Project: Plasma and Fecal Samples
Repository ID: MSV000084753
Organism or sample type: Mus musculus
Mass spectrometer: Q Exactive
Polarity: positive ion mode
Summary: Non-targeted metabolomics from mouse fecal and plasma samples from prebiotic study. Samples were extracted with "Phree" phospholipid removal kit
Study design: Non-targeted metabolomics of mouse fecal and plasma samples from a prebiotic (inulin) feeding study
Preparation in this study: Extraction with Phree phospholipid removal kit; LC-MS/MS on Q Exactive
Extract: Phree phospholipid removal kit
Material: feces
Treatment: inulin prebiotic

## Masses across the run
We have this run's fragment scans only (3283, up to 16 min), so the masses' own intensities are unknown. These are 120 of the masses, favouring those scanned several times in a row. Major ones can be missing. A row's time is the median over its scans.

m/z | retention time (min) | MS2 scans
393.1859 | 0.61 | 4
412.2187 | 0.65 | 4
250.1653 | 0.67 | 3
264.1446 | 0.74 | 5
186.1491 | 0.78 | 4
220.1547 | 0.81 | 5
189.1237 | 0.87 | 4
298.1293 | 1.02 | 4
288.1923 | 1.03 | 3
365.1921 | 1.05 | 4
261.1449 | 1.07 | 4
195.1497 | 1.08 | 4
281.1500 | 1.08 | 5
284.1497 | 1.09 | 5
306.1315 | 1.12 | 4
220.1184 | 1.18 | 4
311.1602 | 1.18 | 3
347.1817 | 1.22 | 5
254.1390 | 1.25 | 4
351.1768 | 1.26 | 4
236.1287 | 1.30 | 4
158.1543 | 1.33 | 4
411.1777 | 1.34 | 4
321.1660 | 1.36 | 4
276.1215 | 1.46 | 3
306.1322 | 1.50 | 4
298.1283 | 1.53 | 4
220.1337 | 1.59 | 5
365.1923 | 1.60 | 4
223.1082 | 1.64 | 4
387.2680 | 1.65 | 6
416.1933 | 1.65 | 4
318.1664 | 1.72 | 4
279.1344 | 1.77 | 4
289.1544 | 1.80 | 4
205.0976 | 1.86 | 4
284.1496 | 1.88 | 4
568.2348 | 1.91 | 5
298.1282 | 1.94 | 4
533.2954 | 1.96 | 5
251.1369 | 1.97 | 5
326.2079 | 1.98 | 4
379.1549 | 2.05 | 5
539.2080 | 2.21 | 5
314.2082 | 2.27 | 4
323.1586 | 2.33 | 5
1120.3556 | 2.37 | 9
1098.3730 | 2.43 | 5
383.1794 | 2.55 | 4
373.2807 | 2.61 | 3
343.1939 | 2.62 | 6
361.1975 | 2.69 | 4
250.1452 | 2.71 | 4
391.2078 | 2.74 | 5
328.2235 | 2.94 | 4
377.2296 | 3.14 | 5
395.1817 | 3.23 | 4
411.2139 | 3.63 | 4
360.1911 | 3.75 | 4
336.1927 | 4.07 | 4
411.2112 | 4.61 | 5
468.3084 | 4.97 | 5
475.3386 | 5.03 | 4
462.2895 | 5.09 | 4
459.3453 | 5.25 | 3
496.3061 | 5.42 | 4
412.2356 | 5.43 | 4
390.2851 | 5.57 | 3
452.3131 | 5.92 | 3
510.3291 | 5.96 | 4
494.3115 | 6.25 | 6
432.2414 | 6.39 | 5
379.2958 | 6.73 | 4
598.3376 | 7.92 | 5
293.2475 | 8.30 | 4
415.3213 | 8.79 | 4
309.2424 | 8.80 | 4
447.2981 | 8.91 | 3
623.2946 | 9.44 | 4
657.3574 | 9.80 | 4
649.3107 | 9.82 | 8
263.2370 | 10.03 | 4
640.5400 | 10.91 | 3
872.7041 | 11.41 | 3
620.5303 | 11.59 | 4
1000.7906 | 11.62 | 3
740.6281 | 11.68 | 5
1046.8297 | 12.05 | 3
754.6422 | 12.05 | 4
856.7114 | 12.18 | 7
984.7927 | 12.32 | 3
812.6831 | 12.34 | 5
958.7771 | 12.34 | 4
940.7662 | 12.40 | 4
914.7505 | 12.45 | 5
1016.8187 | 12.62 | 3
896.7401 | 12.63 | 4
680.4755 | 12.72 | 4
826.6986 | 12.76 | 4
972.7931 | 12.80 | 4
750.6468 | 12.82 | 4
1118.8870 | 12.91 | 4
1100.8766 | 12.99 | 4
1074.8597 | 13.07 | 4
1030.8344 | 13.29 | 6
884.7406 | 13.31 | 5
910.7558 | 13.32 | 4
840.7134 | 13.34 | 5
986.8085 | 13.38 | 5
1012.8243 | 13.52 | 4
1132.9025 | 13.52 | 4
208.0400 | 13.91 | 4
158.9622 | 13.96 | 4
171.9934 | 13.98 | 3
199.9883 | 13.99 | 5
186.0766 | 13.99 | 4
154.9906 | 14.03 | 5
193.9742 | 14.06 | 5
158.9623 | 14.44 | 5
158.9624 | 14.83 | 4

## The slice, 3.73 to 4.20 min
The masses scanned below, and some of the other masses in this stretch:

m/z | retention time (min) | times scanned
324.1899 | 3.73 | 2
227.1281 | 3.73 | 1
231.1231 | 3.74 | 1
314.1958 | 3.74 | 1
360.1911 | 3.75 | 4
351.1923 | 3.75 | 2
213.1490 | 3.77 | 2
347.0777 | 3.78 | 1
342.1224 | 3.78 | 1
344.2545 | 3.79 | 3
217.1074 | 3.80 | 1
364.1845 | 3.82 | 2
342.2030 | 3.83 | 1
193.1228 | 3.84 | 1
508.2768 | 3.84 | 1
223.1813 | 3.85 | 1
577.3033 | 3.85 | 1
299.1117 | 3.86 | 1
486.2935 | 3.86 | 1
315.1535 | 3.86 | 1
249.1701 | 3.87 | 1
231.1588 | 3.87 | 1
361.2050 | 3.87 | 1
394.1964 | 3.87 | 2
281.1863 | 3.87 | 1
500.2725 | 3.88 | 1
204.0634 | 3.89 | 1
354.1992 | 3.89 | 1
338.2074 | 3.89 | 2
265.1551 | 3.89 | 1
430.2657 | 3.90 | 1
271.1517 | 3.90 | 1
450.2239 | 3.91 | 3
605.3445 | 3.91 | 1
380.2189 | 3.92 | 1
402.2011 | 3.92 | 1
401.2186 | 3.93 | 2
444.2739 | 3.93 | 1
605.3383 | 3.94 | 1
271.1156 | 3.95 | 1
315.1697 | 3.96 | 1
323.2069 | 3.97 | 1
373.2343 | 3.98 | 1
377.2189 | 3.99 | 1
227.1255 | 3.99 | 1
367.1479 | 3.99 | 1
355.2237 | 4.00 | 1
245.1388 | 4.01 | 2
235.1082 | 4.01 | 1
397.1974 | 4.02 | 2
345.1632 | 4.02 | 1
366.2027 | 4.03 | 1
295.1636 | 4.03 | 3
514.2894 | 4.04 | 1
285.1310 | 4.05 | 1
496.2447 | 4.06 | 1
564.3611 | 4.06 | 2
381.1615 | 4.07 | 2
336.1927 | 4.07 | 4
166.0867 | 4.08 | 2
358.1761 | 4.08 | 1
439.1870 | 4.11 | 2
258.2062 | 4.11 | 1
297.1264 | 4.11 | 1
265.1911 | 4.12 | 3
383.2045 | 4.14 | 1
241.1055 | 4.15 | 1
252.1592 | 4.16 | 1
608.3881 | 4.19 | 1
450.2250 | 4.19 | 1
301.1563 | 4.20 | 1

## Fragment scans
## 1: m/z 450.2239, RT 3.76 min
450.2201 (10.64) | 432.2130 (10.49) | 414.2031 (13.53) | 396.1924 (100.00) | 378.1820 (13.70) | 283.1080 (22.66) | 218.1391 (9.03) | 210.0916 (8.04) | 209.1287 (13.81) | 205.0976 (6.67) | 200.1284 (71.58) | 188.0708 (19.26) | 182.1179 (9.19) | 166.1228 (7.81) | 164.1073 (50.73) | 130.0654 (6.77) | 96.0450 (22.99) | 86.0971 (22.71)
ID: Ion C22H32N3O7+, likely [M+H]+ of C22H31N3O7; structure open. (p = 0.78).
Fragment ions: 450.2201 = precursor; 432.2130 = C22H30N3O6+ (loss of H2O); 414.2031 = C22H28N3O5+ (loss of 2 H2O); 396.1924 = C22H26N3O4+ (loss of 3 H2O); 378.1820 = C22H24N3O3+; 218.1391 = C10H20NO4+; 210.0916 = C14H12NO+; 209.1287 = C11H17N2O2+; 205.0976 = C11H13N2O2+; 200.1284 = C10H18NO3+; 188.0708 = C11H10NO2+; 182.1179 = C10H16NO2+; 166.1228 = C10H16NO+; 164.1073 = C10H14NO+; 130.0654 = C9H8N+; 96.0450 = C5H6NO+; 86.0971 = C5H12N+

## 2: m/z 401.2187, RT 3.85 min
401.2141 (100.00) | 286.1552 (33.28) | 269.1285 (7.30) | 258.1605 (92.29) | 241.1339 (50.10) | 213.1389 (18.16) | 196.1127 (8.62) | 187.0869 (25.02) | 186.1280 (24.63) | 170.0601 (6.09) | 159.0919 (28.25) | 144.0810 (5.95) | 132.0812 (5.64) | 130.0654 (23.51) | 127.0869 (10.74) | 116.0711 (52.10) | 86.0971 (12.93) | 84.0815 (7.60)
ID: Ranked ion formulas (unconfirmed): C21H29N4O4+, score 0.81. Top candidate: [M+H]+ of C21H28N4O4. Under C21H29N4O4+: assigned ions: 286.1552 C16H20N3O2+, 269.1285 C16H17N2O2+, 258.1605 C15H20N3O+, 241.1339 C15H17N2O+, 213.1389 C14H17N2+, 196.1127 C14H14N+, 187.0869 C11H11N2O+, 186.1280 C13H16N+, 170.0601 C11H8NO+, 159.0919 C10H11N2+, 144.0810 C10H10N+, 132.0812 C9H10N+, 130.0654 C9H8N+, 127.0869 C6H11N2O+, 116.0711 C5H10NO2+, 86.0971 C5H12N+, 84.0815 C5H10N+.

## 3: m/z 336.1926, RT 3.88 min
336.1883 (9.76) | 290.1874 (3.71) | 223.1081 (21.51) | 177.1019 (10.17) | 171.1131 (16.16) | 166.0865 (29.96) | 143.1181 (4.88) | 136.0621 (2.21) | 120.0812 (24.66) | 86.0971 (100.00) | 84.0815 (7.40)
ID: [M+H]+ of C17H25N3O4; a weak lead is Ile-Gly-Phe, CCC(C)C(N)C(=O)NCC(=O)NC(Cc1ccccc1)C(=O)O or something close to it. (p = 0.60). Likely class: Polypeptides.
Fragment ions: 223.1081 = C11H15N2O3+; 177.1019 = C10H13N2O+; 171.1131 = C8H15N2O2+; 166.0865 = C9H12NO2+; 143.1181 = C7H15N2O+; 120.0812 = C8H10N+; 86.0971 = C5H12N+; 84.0815 = C5H10N+

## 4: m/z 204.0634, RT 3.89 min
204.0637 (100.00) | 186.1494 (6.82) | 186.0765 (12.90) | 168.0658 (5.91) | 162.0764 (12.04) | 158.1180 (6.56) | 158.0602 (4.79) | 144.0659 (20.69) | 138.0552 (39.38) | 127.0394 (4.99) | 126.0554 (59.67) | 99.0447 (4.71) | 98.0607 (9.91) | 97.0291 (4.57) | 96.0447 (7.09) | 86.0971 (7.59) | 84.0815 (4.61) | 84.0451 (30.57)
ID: Small ions: 168.0658 C8H10NO3+, 138.0552 C7H8NO2+, 127.0394 C6H7O3+, 126.0554 C6H8NO2+, 99.0447 C5H7O2+, 98.0607 C5H8NO+, 97.0291 C5H5O2+, 96.0447 C5H6NO+, 84.0815 C5H10N+, 84.0451 C4H6NO+. Possible markers: 84.0451 (glutamate or glutamine fragment). Ranked ion formulas (unconfirmed): C9H11NNaO3+, score 0.13.

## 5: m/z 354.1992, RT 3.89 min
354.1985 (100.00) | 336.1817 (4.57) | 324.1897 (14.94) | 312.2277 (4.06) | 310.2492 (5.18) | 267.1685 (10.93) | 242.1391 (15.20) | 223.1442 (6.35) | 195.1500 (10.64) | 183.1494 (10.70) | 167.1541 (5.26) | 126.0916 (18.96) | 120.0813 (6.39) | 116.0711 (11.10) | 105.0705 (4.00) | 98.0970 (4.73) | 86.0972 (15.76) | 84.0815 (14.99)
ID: Mass differences fit CH2O to 324.1897. Small ions: 167.1541 C10H19N2+, 126.0916 C7H12NO+, 120.0813 C8H10N+, 116.0711 C5H10NO2+, 105.0705 C8H9+, 98.0970 C6H12N+, 86.0972 C5H12N+, 84.0815 C5H10N+. Possible markers: 120.0813 (phenylalanine immonium), 86.0972 (leucine or isoleucine immonium), 84.0815 (lysine or pipecolate immonium).

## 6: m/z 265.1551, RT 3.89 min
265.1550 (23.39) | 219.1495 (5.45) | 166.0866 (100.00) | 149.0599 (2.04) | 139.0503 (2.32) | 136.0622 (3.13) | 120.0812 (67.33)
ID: [M+H]+ of C14H20N2O3; a weak lead is 2-(5-aminopentanoylamino)-3-phenylpropanoic acid, NCCCCC(=O)NC(Cc1ccccc1)C(=O)O or something close to it. (p = 0.51). Likely class: Carboxylic acids and derivatives.
Fragment ions: 265.1550 = precursor; 219.1495 = C13H19N2O+ (loss of CH2O2); 166.0866 = C9H12NO2+ (loss of C5H9NO); 120.0812 = C8H10N+
Ranked candidates for C14H20N2O3 [M+H]+: 2-(5-aminopentanoylamino)-3-phenylpropanoic acid, NCCCCC(=O)NC(Cc1ccccc1)C(=O)O (16%); 2-(4-aminopentanoylamino)-3-phenylpropanoic acid, CC(N)CCC(=O)NC(Cc1ccccc1)C(=O)O (11%); 2-[(4-amino-2-methylbutanoyl)amino]-3-phenylpropanoic acid, CC(CCN)C(=O)NC(Cc1ccccc1)C(=O)O (4%); other (69%)

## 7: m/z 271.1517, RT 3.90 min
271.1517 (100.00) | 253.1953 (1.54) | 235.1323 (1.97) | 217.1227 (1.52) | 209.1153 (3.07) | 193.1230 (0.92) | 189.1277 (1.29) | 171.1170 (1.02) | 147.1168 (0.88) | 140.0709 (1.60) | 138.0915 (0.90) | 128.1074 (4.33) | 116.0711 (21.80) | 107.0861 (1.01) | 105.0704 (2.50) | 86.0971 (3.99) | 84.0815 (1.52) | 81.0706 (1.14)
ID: Small ions: 128.1074 C7H14NO+, 105.0704 C8H9+, 86.0971 C5H12N+, 84.0815 C5H10N+, 81.0706 C6H9+. Possible markers: 86.0971 (leucine or isoleucine immonium).

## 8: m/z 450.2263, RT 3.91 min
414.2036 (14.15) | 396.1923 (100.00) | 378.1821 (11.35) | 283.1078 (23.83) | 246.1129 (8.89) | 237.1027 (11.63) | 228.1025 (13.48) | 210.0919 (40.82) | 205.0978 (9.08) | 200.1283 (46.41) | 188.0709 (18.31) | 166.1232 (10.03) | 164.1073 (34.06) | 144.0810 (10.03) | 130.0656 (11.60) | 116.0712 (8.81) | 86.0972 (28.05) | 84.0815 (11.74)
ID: Ion C22H32N3O7+, likely [M+H]+ of C22H31N3O7; structure open. (p = 0.77).
Fragment ions: 414.2036 = C22H28N3O5+ (loss of 2 H2O); 396.1923 = C22H26N3O4+ (loss of 3 H2O); 378.1821 = C22H24N3O3+; 246.1129 = C14H16NO3+; 237.1027 = C15H13N2O+; 228.1025 = C14H14NO2+; 210.0919 = C14H12NO+; 205.0978 = C11H13N2O2+; 200.1283 = C10H18NO3+; 188.0709 = C11H10NO2+; 166.1232 = C10H16NO+; 164.1073 = C10H14NO+; 144.0810 = C10H10N+; 130.0656 = C9H8N+; 116.0712 = C5H10NO2+; 86.0972 = C5H12N+; 84.0815 = C5H10N+

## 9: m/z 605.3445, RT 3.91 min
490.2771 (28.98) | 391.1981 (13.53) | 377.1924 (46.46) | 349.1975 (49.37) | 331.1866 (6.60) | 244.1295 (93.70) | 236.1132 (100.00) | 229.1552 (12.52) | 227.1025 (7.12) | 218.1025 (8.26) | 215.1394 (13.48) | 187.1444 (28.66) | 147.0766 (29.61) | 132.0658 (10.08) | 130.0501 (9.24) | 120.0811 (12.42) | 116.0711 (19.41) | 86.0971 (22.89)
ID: Small ions: 147.0766 C5H11N2O3+, 132.0658 C5H10NO3+, 130.0501 C5H8NO3+, 120.0811 C8H10N+, 116.0711 C5H10NO2+, 86.0971 C5H12N+. Possible markers: 86.0971 (leucine or isoleucine immonium).

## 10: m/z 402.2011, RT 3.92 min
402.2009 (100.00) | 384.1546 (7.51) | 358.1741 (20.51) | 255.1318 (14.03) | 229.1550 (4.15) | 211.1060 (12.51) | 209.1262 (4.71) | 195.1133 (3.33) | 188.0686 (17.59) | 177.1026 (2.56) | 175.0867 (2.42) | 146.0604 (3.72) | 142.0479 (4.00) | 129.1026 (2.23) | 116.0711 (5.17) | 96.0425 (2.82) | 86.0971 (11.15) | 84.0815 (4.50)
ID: [M+Na]+ of C19H29N3O5; a weak lead is Ile-Thr-Phe, CCC(C)C(N)C(=O)NC(C(=O)NC(Cc1ccccc1)C(=O)O)C(C)O or something close to it. (p = 0.52). Likely class: Polypeptides.
Fragment ions: 402.2009 = precursor; 358.1741 = C17H25N3NaO4+ (loss of C2H4O); 255.1318 = C10H20N2NaO4+; 229.1550 = C11H21N2O3+; 211.1060 = C8H16N2NaO3+; 209.1262 = C9H18N2NaO2+; 195.1133 = C10H15N2O2+; 188.0686 = C9H11NNaO2+; 177.1026 = C10H13N2O+; 175.0867 = C10H11N2O+; 146.0604 = C9H8NO+; 142.0479 = C4H9NNaO3+; 129.1026 = C6H13N2O+; 116.0711 = C5H10NO2+; 96.0425 = C3H7NNaO+; 86.0971 = C5H12N+; 84.0815 = C5H10N+

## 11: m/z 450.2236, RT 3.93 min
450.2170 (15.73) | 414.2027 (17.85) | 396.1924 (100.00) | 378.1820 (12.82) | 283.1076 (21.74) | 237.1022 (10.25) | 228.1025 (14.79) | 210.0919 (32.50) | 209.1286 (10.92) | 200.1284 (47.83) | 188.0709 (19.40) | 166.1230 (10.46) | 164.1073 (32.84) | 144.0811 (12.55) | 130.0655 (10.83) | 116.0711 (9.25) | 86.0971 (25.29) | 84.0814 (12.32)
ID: Ion C22H32N3O7+, likely [M+H]+ of C22H31N3O7; structure open. (p = 0.78).
Fragment ions: 414.2027 = C22H28N3O5+ (loss of 2 H2O); 396.1924 = C22H26N3O4+ (loss of 3 H2O); 378.1820 = C22H24N3O3+; 237.1022 = C15H13N2O+; 228.1025 = C14H14NO2+; 210.0919 = C14H12NO+; 209.1286 = C11H17N2O2+; 200.1284 = C10H18NO3+; 188.0709 = C11H10NO2+; 166.1230 = C10H16NO+; 164.1073 = C10H14NO+; 144.0811 = C10H10N+; 130.0655 = C9H8N+; 116.0711 = C5H10NO2+; 86.0971 = C5H12N+; 84.0814 = C5H10N+

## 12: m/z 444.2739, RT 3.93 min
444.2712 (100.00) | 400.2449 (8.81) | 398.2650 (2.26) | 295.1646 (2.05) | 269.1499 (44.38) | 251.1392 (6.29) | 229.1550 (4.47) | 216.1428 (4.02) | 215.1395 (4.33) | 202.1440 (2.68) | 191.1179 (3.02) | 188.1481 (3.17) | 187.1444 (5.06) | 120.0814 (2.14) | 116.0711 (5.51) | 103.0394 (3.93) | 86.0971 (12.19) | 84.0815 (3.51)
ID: Small ions: 116.0711 C5H10NO2+, 103.0394 C4H7O3+, 86.0971 C5H12N+, 84.0815 C5H10N+. Possible markers: 86.0971 (leucine or isoleucine immonium).

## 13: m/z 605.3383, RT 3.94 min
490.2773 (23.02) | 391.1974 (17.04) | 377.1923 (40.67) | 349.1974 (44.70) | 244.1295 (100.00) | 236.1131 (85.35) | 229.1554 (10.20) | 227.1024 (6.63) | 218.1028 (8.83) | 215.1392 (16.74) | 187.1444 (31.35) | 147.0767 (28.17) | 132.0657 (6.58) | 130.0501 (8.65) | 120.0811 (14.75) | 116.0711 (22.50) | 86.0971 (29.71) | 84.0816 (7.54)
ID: Ion C27H49N4O11+, likely [M+H]+ of C27H48N4O11; structure open. A better scan would help confirm this. (p = 0.77).
Fragment ions: 490.2773 = C22H40N3O9+; 391.1974 = C18H31O9+; 377.1923 = C16H29N2O8+; 349.1974 = C15H29N2O7+; 244.1295 = C10H18N3O4+; 236.1131 = C9H18NO6+; 229.1554 = C11H21N2O3+; 227.1024 = C10H15N2O4+; 218.1028 = C9H16NO5+; 215.1392 = C10H19N2O3+; 187.1444 = C9H19N2O2+; 147.0767 = C5H11N2O3+; 132.0657 = C5H10NO3+; 130.0501 = C5H8NO3+; 120.0811 = C8H10N+; 116.0711 = C5H10NO2+; 86.0971 = C5H12N+; 84.0816 = C5H10N+

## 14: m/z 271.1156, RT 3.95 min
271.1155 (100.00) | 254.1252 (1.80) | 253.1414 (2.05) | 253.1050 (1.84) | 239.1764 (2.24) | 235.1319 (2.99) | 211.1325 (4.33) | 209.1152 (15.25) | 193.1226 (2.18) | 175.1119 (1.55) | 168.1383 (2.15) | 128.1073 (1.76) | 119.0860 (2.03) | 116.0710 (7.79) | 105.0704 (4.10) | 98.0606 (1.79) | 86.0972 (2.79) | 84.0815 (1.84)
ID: Mass differences fit H2O to 253.1050. Small ions: 128.1073 C7H14NO+, 119.0860 C9H11+, 116.0710 C5H10NO2+, 105.0704 C8H9+, 98.0606 C5H8NO+, 86.0972 C5H12N+, 84.0815 C5H10N+. Possible markers: 86.0972 (leucine or isoleucine immonium).

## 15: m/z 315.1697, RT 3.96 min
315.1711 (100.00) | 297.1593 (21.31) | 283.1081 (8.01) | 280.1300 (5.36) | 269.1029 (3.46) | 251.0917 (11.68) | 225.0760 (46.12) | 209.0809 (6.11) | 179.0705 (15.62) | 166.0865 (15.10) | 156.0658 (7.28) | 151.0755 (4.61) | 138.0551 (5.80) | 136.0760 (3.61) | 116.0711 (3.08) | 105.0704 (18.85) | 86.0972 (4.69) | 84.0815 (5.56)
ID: The ion is C18H23N2O3+. (p = 0.98).
Fragment ions: 315.1711 = precursor; 297.1593 = C18H21N2O2+ (loss of H2O); 179.0705 = C10H11O3+; 166.0865 = C9H12NO2+; 156.0658 = C7H10NO3+; 151.0755 = C9H11O2+; 138.0551 = C7H8NO2+; 136.0760 = C8H10NO+; 116.0711 = C5H10NO2+; 105.0704 = C8H9+; 86.0972 = C5H12N+; 84.0815 = C5H10N+

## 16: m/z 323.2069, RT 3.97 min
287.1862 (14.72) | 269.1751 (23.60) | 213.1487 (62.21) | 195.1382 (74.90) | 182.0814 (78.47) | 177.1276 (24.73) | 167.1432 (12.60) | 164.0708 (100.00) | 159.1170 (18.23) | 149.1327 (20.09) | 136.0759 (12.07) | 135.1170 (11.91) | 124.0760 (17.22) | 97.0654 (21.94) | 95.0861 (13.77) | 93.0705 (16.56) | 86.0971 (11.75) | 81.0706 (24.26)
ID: Ion formula probably C16H27N4O3+. This spectrum alone may not be enough to confirm it. (p = 0.57).
Fragment ions: 287.1862 = C16H23N4O+ (loss of 2 H2O); 269.1751 = C13H23N3O3+•; 213.1487 = C12H21O3+; 195.1382 = C12H19O2+; 182.0814 = C9H12NO3+; 177.1276 = C12H17O+; 167.1432 = C11H19O+; 164.0708 = C9H10NO2+; 159.1170 = C12H15+; 149.1327 = C11H17+; 136.0759 = C8H10NO+; 135.1170 = C10H15+; 124.0760 = C7H10NO+; 97.0654 = C6H9O+; 95.0861 = C7H11+; 93.0705 = C7H9+; 86.0971 = C5H12N+; 81.0706 = C6H9+

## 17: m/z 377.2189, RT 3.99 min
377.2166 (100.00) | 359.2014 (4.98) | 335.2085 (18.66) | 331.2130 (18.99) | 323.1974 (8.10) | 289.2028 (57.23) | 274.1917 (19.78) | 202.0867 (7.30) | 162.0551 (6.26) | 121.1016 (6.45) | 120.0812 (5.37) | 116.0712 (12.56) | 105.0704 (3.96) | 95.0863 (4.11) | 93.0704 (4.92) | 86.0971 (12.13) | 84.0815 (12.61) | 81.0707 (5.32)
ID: Mass differences fit C2H2O to 335.2085, CH2O2 to 331.2130. Ranked ion formulas (unconfirmed): C19H29N4O4+, score 0.68. Top candidate: [M+H]+ of C19H28N4O4. Under C19H29N4O4+: fragments: 335.2085 C17H27N4O3+, 331.2130 C18H27N4O2+, 323.1974 C17H27N2O4+, 289.2028 C16H25N4O+, 274.1917 C16H24N3O+, 202.0867 C12H12NO2+, 162.0551 C9H8NO2+, 121.1016 C9H13+, 120.0812 C8H10N+, 116.0712 C5H10NO2+, 105.0704 C8H9+, 95.0863 C7H11+, 93.0704 C7H9+, 86.0971 C5H12N+, 84.0815 C5H10N+, 81.0707 C6H9+.

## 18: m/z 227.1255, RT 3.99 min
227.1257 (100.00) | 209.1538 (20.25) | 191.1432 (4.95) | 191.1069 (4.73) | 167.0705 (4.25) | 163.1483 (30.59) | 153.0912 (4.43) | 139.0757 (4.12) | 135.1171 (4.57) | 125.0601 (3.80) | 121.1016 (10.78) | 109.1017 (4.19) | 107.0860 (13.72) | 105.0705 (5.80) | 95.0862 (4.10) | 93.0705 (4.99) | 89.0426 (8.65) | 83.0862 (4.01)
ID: Ion formula probably C10H20NaO4+. This ion alone may not settle the call.

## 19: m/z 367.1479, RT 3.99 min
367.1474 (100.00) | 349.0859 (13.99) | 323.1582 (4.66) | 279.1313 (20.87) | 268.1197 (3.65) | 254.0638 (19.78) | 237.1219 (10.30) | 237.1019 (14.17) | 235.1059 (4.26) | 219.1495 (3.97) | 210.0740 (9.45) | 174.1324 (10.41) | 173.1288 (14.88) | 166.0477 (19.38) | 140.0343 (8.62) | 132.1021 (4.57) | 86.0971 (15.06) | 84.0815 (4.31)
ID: Mass differences fit CO2 to 323.1582, C5H8O4 to 235.1059. Small ions: 173.1288 C8H17N2O2+, 140.0343 C6H6NO3+, 132.1021 C6H14NO2+, 86.0971 C5H12N+, 84.0815 C5H10N+. Possible markers: 86.0971 (leucine or isoleucine immonium), 84.0815 (lysine or pipecolate immonium). Ranked ion formulas (unconfirmed): C15H24N2NaO7+, score 0.11.

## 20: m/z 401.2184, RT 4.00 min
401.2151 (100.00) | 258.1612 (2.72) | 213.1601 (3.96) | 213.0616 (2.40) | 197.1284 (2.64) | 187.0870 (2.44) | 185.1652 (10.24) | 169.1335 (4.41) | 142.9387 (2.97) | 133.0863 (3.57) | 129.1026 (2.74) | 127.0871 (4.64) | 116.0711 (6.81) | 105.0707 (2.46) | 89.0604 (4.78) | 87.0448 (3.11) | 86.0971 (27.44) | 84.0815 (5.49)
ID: Small ions: 133.0863 C6H13O3+, 129.1026 C6H13N2O+, 127.0871 C6H11N2O+, 116.0711 C5H10NO2+, 105.0707 C8H9+, 89.0604 C4H9O2+, 87.0448 C4H7O2+, 86.0971 C5H12N+, 84.0815 C5H10N+. Possible markers: 89.0604 (polyethylene glycol unit), 86.0971 (leucine or isoleucine immonium), 84.0815 (lysine or pipecolate immonium).

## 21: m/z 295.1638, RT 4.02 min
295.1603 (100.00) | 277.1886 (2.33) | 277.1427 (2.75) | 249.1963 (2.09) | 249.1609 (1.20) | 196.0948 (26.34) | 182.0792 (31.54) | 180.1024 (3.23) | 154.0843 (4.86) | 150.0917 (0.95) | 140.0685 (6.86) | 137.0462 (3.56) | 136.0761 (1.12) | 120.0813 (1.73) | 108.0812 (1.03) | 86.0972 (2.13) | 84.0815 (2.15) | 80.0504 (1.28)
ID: Small ions: 120.0813 C8H10N+, 86.0972 C5H12N+, 84.0815 C5H10N+.

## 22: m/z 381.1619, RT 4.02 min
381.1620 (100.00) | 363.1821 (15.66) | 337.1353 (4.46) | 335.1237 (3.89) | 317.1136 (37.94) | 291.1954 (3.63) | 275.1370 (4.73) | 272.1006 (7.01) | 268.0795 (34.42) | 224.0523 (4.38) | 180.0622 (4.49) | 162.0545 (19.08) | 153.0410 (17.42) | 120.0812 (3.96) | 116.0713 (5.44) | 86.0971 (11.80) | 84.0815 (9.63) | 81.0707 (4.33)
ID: Ion C16H26N2NaO7+, likely [M+Na]+ of C16H26N2O7; structure open. (p = 0.83). Likely class: Carboxylic acids and derivatives. This ion alone may not settle the call.
Fragment ions: 381.1620 = precursor; 275.1370 = C13H20N2NaO3+; 272.1006 = C11H16N2O6+•; 268.0795 = C10H15NNaO6+; 162.0545 = C9H8NO2+; 120.0812 = C8H10N+; 116.0713 = C5H10NO2+; 86.0971 = C5H12N+; 84.0815 = C5H10N+; 81.0707 = C6H9+

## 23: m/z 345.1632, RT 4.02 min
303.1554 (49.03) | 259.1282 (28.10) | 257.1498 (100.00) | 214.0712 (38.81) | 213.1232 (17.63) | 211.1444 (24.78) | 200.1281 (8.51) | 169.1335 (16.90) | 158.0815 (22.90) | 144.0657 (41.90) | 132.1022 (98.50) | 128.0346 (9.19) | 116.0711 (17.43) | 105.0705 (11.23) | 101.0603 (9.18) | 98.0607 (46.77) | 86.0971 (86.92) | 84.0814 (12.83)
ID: Small ions: 158.0815 C7H12NO3+, 144.0657 C6H10NO3+, 132.1022 C6H14NO2+, 128.0346 C5H6NO3+, 116.0711 C5H10NO2+, 105.0705 C8H9+, 101.0603 C5H9O2+, 98.0607 C5H8NO+, 86.0971 C5H12N+, 84.0814 C5H10N+. Possible markers: 86.0971 (leucine or isoleucine immonium).

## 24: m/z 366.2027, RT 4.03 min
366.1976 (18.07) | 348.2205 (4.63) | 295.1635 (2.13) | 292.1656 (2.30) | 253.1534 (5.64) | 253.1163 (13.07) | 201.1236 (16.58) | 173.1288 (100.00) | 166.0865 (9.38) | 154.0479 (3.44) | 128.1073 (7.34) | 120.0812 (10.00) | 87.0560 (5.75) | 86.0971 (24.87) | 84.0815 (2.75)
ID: [M+H]+ of C18H27N3O5; a weak lead is Ser-Leu-Phe, CC(C)CC(NC(=O)C(N)CO)C(=O)NC(Cc1ccccc1)C(=O)O or something close to it. (p = 0.53). Likely class: Polypeptides.
Fragment ions: 201.1236 = C9H17N2O3+; 173.1288 = C8H17N2O2+; 166.0865 = C9H12NO2+; 128.1073 = C7H14NO+; 120.0812 = C8H10N+; 87.0560 = C3H7N2O+; 86.0971 = C5H12N+
Ranked candidates for C18H27N3O5 [M+H]+: Ser-Leu-Phe, CC(C)CC(NC(=O)C(N)CO)C(=O)NC(Cc1ccccc1)C(=O)O (26%); Ser-Ile-Phe, CCC(C)C(NC(=O)C(N)CO)C(=O)NC(Cc1ccccc1)C(=O)O (7%); other (67%)

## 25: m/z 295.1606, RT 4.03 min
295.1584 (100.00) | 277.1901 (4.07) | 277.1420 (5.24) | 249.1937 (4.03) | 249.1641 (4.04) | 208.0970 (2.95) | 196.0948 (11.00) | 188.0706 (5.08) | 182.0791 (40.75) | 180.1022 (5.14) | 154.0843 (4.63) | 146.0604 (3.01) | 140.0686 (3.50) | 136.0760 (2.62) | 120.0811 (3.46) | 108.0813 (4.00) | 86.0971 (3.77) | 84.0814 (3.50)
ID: Small ions: 136.0760 C8H10NO+, 120.0811 C8H10N+, 108.0813 C7H10N+, 86.0971 C5H12N+, 84.0814 C5H10N+.

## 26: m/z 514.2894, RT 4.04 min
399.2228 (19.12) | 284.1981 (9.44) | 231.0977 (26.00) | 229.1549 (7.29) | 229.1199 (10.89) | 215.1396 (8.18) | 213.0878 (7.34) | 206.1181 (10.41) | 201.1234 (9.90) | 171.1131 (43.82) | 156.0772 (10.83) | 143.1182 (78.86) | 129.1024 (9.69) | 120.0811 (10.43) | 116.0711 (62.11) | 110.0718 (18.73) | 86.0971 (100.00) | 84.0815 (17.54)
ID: Small ions: 171.1131 C8H15N2O2+, 156.0772 C6H10N3O2+, 143.1182 C7H15N2O+, 129.1024 C6H13N2O+, 120.0811 C8H10N+, 116.0711 C5H10NO2+, 110.0718 C5H8N3+, 86.0971 C5H12N+, 84.0815 C5H10N+. Possible markers: 110.0718 (histidine immonium), 86.0971 (leucine or isoleucine immonium), 84.0815 (lysine or pipecolate immonium).

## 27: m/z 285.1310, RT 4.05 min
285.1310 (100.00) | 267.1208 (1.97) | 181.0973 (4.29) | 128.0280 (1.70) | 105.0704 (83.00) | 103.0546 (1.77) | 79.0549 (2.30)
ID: Ion formula probably C12H22NaO6+. (p = 0.60).
Fragment ions: 285.1310 = precursor; 105.0704 = C8H9+

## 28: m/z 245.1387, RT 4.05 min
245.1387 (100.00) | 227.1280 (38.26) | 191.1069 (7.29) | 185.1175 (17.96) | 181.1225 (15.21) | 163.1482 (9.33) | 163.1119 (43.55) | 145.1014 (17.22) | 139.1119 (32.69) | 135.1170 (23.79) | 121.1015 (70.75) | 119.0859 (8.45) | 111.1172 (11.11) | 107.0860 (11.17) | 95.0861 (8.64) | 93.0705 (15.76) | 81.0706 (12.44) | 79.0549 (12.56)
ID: Mass differences fit H2O to 227.1280, 3 H2O to 191.1069, C2H4O2 to 185.1175, CH2O2 + H2O to 181.1225. Small ions: 139.1119 C9H15O+, 135.1170 C10H15+, 121.1015 C9H13+, 111.1172 C8H15+, 107.0860 C8H11+, 95.0861 C7H11+, 93.0705 C7H9+, 81.0706 C6H9+, 79.0549 C6H7+.

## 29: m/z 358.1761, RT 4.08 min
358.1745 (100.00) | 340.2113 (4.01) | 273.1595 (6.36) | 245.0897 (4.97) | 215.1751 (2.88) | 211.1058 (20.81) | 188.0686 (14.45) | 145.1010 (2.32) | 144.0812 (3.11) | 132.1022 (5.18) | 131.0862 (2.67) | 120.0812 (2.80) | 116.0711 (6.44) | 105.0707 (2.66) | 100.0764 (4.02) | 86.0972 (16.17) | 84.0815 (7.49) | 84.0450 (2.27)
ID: Comes out with scan 3, and together they fit one molecule, C17H25N3O4, as [M+H]+ there and [M+Na]+ here. Without that clue: Small ions: 145.1010 C11H13+, 144.0812 C10H10N+, 132.1022 C6H14NO2+, 131.0862 C10H11+, 120.0812 C8H10N+, 116.0711 C5H10NO2+, 105.0707 C8H9+, 100.0764 C5H10NO+, 86.0972 C5H12N+, 84.0815 C5H10N+, 84.0450 C4H6NO+. Possible markers: 86.0972 (leucine or isoleucine immonium), 84.0815 (lysine or pipecolate immonium).

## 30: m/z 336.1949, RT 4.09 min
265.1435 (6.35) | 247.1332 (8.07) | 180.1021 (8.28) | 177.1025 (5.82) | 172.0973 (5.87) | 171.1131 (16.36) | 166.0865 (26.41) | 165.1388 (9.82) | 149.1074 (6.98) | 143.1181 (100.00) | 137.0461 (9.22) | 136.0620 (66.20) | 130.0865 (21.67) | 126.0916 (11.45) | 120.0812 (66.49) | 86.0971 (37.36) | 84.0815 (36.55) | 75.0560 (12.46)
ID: Small ions: 172.0973 C8H14NO3+, 165.1388 C10H17N2+, 149.1074 C9H13N2+, 143.1181 C7H15N2O+, 136.0620 C5H6N5+, 130.0865 C6H12NO2+, 126.0916 C7H12NO+, 120.0812 C8H10N+, 86.0971 C5H12N+, 84.0815 C5H10N+, 75.0560 C2H7N2O+. Possible markers: 136.0620 (protonated adenine), 120.0812 (phenylalanine immonium), 86.0971 (leucine or isoleucine immonium).

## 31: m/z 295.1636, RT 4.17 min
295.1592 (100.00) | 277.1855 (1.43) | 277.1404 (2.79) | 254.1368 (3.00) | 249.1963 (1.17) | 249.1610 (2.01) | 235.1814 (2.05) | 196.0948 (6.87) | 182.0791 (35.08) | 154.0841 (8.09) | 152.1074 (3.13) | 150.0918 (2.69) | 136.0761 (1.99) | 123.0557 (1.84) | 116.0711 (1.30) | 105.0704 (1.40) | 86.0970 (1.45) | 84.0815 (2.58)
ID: Small ions: 152.1074 C9H14NO+, 84.0815 C5H10N+.

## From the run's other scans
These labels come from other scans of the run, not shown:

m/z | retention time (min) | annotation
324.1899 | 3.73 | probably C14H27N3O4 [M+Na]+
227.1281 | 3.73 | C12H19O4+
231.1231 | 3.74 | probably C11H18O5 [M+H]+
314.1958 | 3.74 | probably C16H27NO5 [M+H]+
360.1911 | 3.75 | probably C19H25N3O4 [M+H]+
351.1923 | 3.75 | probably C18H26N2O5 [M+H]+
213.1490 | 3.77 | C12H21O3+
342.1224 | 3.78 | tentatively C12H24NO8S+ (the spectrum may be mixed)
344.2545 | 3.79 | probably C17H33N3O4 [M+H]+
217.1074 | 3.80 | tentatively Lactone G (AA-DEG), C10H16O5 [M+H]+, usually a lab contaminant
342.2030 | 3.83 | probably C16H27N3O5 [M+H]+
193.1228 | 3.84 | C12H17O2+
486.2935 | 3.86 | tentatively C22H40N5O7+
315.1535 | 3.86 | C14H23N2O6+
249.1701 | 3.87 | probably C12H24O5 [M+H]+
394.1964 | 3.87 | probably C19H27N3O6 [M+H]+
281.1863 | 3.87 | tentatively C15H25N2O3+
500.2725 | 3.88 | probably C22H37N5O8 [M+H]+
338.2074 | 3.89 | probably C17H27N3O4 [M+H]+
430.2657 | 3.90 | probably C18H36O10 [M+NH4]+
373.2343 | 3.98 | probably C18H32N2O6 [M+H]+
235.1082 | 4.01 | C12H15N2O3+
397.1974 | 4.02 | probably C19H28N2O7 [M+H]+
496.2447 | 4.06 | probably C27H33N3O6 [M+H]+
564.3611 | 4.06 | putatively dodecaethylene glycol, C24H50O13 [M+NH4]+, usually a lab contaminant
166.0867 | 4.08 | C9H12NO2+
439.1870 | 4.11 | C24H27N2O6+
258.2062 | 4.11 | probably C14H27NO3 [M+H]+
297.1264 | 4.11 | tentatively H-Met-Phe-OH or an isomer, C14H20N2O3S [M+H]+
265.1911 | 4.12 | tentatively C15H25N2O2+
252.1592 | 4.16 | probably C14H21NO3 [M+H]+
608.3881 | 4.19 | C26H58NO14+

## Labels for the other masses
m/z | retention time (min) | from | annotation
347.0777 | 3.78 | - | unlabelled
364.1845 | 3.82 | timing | probably [M+Na]+ of the molecule that gives 342.2030 (C16H27N3O5)
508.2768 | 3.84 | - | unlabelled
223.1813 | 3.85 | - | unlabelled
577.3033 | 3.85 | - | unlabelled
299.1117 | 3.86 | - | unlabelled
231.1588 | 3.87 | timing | probably [M+H-H2O]+ of the molecule that gives 249.1701 (C12H24O5)
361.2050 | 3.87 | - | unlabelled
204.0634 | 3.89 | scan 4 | unlabelled
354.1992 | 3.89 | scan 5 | unlabelled
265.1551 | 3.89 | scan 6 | tentatively 2-(5-aminopentanoylamino)-3-phenylpropanoic acid or an isomer, C14H20N2O3 [M+H]+
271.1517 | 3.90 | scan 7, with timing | probably [M+Na]+ of the molecule that gives 249.1701 (C12H24O5)
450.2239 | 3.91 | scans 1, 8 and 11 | probably C22H31N3O7 [M+H]+
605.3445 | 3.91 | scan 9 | unlabelled
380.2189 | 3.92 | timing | probably [M+H]+ of the molecule that gives 402.2011 (tentatively Ile-Thr-Phe or an isomer)
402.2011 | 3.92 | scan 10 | tentatively Ile-Thr-Phe or an isomer, C19H29N3O5 [M+Na]+
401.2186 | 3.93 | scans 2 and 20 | unlabelled
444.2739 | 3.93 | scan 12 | unlabelled
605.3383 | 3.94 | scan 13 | probably C27H48N4O11 [M+H]+
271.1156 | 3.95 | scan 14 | unlabelled
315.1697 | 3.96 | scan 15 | C18H23N2O3+
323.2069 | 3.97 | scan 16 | tentatively C16H27N4O3+
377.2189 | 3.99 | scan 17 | unlabelled
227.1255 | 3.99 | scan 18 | tentatively C10H20NaO4+
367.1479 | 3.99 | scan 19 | unlabelled
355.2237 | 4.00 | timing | probably [M+H-H2O]+ of the molecule that gives 373.2343 (C18H32N2O6)
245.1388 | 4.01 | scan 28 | unlabelled
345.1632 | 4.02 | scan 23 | unlabelled
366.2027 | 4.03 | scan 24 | tentatively Ser-Leu-Phe or an isomer, C18H27N3O5 [M+H]+
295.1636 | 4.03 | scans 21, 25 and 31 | unlabelled
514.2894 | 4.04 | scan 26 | unlabelled
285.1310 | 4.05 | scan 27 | tentatively C12H22NaO6+
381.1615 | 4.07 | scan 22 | probably C16H26N2O7 [M+Na]+
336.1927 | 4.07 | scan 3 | tentatively Ile-Gly-Phe or an isomer, C17H25N3O4 [M+H]+
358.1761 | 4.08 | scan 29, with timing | probably [M+Na]+ of the molecule that gives 336.1927 (tentatively Ile-Gly-Phe or an isomer)
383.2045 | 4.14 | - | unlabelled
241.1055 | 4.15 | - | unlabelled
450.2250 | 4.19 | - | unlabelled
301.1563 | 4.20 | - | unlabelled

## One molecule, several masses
- At 3.83 min, 2 masses probably come from one molecule, C16H27N3O5: 342.2030 [M+H]+ and 364.1845 [M+Na]+.
- At 3.87 min, 3 masses probably come from one molecule, C12H24O5: 249.1701 [M+H]+, 271.1517 [M+Na]+ and 231.1588 [M+H-H2O]+.
- At 3.92 min, 2 masses probably come from one molecule, tentatively Ile-Thr-Phe or an isomer (C19H29N3O5): 402.2011 [M+Na]+ and 380.2189 [M+H]+.
- At 3.98 min, 2 masses probably come from one molecule, C18H32N2O6: 373.2343 [M+H]+ and 355.2237 [M+H-H2O]+.
- At 4.07 min, 2 masses probably come from one molecule, tentatively Ile-Gly-Phe or an isomer (C17H25N3O4): 336.1927 [M+H]+ and 358.1761 [M+Na]+.